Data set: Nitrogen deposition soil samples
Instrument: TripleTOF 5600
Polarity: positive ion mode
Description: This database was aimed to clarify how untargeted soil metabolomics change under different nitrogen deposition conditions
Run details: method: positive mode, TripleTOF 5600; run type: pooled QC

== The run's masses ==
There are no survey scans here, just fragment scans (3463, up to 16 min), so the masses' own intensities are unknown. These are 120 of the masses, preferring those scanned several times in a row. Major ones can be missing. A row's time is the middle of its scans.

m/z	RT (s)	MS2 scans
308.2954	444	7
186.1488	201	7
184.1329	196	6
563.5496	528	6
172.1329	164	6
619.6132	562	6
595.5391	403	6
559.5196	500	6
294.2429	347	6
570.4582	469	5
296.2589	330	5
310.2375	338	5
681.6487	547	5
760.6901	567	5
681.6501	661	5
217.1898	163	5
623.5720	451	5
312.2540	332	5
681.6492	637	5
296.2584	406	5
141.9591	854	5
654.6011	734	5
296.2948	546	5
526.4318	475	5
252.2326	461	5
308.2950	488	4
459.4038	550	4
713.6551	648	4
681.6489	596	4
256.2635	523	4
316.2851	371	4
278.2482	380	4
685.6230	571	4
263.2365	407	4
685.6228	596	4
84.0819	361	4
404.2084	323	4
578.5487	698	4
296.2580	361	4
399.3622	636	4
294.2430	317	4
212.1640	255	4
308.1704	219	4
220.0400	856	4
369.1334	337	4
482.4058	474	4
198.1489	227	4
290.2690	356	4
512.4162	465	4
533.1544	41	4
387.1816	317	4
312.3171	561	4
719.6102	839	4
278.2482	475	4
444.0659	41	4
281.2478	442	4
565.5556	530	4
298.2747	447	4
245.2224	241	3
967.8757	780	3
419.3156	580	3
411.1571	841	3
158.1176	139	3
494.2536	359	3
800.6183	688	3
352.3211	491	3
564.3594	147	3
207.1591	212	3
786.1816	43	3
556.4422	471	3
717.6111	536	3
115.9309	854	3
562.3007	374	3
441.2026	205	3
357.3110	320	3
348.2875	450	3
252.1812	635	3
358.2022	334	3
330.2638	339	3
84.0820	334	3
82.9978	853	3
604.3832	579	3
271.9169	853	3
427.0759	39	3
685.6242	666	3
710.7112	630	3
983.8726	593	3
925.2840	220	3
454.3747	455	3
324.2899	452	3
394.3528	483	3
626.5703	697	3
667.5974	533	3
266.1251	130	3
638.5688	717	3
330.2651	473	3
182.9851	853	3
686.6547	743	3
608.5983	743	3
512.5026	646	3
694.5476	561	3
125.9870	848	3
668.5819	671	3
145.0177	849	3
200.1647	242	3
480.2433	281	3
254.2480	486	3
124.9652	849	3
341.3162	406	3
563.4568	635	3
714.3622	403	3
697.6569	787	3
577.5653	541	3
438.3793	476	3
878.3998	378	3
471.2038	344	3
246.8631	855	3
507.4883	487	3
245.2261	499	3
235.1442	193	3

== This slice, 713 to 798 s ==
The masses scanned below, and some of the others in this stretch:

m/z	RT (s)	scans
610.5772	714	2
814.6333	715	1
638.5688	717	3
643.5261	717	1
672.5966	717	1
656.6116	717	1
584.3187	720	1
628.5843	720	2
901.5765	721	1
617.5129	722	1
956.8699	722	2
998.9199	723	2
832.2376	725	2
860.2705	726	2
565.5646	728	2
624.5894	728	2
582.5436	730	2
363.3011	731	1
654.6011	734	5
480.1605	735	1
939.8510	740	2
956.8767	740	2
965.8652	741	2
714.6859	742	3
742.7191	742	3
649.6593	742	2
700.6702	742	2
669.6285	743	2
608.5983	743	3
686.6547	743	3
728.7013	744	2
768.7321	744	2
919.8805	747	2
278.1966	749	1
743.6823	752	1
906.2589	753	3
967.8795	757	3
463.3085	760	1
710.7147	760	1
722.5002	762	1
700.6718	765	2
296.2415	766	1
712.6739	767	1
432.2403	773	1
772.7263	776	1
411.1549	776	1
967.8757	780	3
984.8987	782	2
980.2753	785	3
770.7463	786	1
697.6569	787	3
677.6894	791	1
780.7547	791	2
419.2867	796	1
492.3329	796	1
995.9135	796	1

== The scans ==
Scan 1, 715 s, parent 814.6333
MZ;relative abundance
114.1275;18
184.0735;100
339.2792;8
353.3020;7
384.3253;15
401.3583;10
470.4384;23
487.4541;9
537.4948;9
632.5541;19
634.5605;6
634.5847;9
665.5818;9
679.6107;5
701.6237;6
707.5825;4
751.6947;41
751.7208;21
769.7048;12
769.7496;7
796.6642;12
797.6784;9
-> Lipid: PC 38:2 (C46H88NO8P, [M+H]+).

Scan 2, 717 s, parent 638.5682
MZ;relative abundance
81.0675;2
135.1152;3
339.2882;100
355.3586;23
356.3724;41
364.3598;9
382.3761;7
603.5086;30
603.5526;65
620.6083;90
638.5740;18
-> Ion formula C39H76NO5+; adduct and structure open. A better scan would help confirm this.

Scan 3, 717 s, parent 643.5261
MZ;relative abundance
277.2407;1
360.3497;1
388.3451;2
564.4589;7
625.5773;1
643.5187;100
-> Formula candidates: C36H71N2O7+, score 0.15. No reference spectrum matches.

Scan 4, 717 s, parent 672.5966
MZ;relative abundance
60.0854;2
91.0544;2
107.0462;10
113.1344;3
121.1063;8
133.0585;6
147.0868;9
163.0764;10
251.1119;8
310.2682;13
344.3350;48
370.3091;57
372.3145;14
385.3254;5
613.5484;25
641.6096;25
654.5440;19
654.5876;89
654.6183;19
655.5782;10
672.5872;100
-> Mass differences fit H2O to 654.5876. Best ion formula, uncertain: C43H78NO4+. A better scan would help confirm this. Estimated probability 0.71.

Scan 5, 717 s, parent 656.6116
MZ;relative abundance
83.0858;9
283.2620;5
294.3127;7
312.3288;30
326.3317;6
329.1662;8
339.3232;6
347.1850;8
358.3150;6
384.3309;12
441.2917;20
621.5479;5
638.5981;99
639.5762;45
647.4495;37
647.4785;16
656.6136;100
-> Mass differences fit H2O to 638.5981. Low-mass fragments fit 83.0858 C6H11+. No formula scored well. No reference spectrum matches.

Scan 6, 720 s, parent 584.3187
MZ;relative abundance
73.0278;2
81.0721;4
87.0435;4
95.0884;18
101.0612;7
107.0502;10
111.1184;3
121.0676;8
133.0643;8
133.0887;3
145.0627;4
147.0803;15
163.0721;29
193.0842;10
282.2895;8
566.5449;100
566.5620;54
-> Low-mass fragments fit 107.0502 C7H7O+, 101.0612 C5H9O2+. No formula scored well. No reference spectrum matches.

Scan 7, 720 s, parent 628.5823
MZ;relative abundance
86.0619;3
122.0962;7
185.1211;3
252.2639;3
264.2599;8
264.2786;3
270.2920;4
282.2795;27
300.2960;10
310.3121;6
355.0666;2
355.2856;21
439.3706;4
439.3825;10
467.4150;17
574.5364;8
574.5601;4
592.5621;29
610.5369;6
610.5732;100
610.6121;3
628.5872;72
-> Mass differences fit H2O to 610.5732, 2 H2O to 592.5621. Assigned product ions: 610.5732 C38H76NO4+, 592.5621 C38H74NO3+, 574.5364 C34H72NO5+, 282.2795 C18H36NO+. A weak lead: Cer 38:0;O4, C38H77NO5, [M+H]+. Estimated probability 0.55.

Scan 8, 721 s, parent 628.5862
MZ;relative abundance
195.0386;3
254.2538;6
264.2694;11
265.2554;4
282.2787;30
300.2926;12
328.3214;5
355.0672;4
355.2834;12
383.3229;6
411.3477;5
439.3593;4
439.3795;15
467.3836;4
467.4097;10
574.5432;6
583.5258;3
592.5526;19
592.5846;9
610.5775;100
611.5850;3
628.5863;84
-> Mass differences fit H2O to 610.5775. Likely the lipid Cer 38:0;O4 (C38H77NO5, [M+H]+). Estimated probability 0.75.

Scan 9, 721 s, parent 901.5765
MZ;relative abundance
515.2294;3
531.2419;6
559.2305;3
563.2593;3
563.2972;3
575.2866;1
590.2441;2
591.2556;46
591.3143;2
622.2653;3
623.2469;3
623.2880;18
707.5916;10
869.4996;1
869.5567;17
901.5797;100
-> Mass differences fit CH4O to 869.5567. Best ion formula, uncertain: C56H77N4O6+.

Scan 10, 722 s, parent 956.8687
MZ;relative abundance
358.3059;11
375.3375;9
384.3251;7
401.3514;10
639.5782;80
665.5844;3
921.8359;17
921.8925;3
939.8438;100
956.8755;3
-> Mass differences fit NH3 to 939.8438, H2O + NH3 to 921.8359. No formula scored well. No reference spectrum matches.

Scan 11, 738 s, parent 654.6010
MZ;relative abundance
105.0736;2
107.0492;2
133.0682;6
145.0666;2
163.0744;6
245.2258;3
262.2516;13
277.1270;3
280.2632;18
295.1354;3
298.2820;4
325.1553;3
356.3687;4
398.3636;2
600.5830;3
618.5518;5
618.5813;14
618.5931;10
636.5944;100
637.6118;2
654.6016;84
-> Likely formula C40H79NO5 ([M+H]+, ion C40H80NO5+). Estimated probability 0.95.

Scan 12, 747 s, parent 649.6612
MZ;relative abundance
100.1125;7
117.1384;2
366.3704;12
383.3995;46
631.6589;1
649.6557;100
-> Tentatively N-[6-(octadecanoylamino)hexyl]octadecanamide, CCCCCCCCCCCCCCCCCC(=O)NCCCCCCNC(=O)CCCCCCCCCCCCCCCCC or a related isomer (C42H84N2O2, [M+H]+). Estimated probability 0.63.

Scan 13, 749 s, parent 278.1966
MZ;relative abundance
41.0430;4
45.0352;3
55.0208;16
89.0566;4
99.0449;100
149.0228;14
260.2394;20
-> Best ion formula, uncertain: C13H28NO5+. Another ion of the same compound would help confirm this. Estimated probability 0.57.

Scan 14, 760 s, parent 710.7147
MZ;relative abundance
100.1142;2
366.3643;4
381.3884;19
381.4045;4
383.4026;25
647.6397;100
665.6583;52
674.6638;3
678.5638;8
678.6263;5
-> Mass differences fit C2H7N to 665.6583. Formula candidates: C49H92NO+, score 0.38. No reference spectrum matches.

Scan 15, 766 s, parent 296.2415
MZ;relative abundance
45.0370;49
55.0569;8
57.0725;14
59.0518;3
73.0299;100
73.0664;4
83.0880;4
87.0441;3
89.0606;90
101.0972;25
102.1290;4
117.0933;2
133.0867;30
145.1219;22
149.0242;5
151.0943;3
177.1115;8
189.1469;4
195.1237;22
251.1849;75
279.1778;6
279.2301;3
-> Mass differences fit C2H7N to 251.1849. Likely formula C14H30O5 ([M+NH4]+, ion C14H34NO5+). Estimated probability 0.91.
Ranked candidates for C14H30O5 [M+NH4]+: 1-[2-[2-[2-(2-ethoxyethoxy)ethoxy]ethoxy]ethoxy]butane, CCCCOCCOCCOCCOCCOCC, p=0.36 | other, p=0.64

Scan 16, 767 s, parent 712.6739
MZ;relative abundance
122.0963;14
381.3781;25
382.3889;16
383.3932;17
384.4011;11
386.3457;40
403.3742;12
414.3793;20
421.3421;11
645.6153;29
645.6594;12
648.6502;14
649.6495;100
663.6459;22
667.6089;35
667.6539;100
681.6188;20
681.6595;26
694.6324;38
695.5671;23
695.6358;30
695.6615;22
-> Mass differences fit CH3NO to 667.6539. Low-mass fragments fit 122.0963 C8H12N+. No formula scored well. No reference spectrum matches.

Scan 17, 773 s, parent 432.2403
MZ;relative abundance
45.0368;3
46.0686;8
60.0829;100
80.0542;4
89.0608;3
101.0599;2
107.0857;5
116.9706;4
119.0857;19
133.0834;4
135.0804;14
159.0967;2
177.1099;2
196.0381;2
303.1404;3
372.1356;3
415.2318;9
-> Low-mass fragments fit 119.0857 C9H11+, 107.0857 C8H11+. No formula scored well. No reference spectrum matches.

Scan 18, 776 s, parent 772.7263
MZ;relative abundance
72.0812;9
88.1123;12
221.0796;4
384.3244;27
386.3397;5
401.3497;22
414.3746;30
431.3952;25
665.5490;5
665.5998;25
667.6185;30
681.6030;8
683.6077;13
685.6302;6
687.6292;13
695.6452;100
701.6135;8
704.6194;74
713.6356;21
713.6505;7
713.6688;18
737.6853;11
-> Low-mass fragments fit 88.1123 C5H14N+, 72.0812 C4H10N+. No formula scored well. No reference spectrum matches.

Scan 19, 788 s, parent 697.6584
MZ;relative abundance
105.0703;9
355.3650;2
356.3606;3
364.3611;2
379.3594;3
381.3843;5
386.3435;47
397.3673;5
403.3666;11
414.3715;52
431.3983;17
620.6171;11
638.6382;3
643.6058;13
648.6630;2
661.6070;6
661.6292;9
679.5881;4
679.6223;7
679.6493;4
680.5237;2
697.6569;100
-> Likely formula C46H84N2O2 ([M+H]+, ion C46H85N2O2+). Estimated probability 0.78.
Ranked candidates for C46H84N2O2 [M+H]+: CCCCCCCCCCCCCCCCCCCC(=O)NCc1cccc(CNC(=O)CCCCCCCCCCCCCCCCC)c1 (in silico), p=0.16 | other, p=0.84

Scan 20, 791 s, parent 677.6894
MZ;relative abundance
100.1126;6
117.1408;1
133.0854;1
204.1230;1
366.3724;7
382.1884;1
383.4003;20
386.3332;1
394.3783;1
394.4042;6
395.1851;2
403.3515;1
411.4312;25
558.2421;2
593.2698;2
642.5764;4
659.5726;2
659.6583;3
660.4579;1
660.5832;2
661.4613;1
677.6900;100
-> Assigned ions: 411.4312 C26H55N2O+, 394.4042 C26H52NO+, 383.4003 C24H51N2O+, 366.3724 C24H48NO+, 100.1126 C6H14N+. Likely formula C44H88N2O2 ([M+H]+, ion C44H89N2O2+). Estimated probability 0.88.
Ranked candidates for C44H88N2O2 [M+H]+: CCCCCCCCCCCCCCCCCCCC(=O)NCCCCCCNC(=O)CCCCCCCCCCCCCCCCC (in silico), p=0.16 | other, p=0.84

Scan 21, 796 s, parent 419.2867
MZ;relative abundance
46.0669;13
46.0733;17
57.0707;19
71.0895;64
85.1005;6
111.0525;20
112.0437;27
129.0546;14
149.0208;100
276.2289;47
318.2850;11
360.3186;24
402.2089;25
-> Low-mass fragments fit 85.1005 C6H13+, 57.0707 C4H9+. No formula scored well. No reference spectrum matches.

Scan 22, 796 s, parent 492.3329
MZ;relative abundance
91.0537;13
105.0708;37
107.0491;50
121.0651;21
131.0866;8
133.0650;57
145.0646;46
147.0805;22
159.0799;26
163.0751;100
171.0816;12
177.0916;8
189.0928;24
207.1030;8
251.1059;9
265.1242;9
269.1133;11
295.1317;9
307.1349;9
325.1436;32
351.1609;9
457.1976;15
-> Low-mass fragments fit 131.0866 C10H11+, 105.0708 C8H9+. No formula scored well. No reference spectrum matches.

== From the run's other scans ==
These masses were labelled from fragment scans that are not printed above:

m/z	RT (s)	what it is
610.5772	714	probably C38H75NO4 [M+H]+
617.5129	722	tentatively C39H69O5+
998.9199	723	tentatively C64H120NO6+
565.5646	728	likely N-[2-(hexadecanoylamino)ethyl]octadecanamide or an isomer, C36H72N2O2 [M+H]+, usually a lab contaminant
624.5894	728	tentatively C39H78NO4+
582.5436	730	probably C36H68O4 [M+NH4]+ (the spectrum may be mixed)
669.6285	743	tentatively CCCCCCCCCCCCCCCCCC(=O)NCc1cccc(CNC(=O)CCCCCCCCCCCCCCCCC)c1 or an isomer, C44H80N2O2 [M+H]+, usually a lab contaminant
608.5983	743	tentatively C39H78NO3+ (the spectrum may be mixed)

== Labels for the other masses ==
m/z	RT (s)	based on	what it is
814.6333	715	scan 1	PC 38:2, C46H88NO8P [M+H]+
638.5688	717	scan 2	probably C39H76NO5+
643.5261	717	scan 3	unlabelled
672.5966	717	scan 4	tentatively C43H78NO4+
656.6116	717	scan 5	unlabelled
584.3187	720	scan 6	unlabelled
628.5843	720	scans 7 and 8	likely Cer 38:0;O4, C38H77NO5 [M+H]+
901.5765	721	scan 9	tentatively C56H77N4O6+
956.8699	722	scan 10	unlabelled
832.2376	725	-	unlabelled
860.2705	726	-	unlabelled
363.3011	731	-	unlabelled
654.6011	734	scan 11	probably C40H79NO5 [M+H]+
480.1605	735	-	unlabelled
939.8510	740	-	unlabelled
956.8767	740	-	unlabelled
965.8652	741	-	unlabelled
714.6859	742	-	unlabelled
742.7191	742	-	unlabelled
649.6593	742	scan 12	tentatively N-[6-(octadecanoylamino)hexyl]octadecanamide or an isomer, C42H84N2O2 [M+H]+, usually a lab contaminant
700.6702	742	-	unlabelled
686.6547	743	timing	probably [M+NH4]+ of the molecule that gives 669.6285 (C44H80N2O2), usually a lab contaminant
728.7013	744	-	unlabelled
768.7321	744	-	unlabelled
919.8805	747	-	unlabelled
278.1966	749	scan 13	tentatively C13H28NO5+
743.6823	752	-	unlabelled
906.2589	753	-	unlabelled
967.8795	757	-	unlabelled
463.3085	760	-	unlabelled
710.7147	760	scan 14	unlabelled
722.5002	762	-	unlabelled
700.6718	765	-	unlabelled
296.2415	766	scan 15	probably C14H30O5 [M+NH4]+
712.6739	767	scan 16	unlabelled
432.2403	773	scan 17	unlabelled
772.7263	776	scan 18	unlabelled
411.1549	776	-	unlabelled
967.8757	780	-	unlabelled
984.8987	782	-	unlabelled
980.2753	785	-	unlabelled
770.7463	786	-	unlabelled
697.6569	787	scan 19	probably C46H84N2O2 [M+H]+
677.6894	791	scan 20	probably C44H88N2O2 [M+H]+
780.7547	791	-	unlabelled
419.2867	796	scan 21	unlabelled
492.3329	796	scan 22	unlabelled
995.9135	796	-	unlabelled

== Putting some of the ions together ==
- At 743 s, 2 masses probably come from one molecule, tentatively CCCCCCCCCCCCCCCCCC(=O)NCc1cccc(CNC(=O)CCCCCCCCCCCCCCCCC)c1 or an isomer (C44H80N2O2), usually a lab contaminant: 669.6285 [M+H]+ and 686.6547 [M+NH4]+.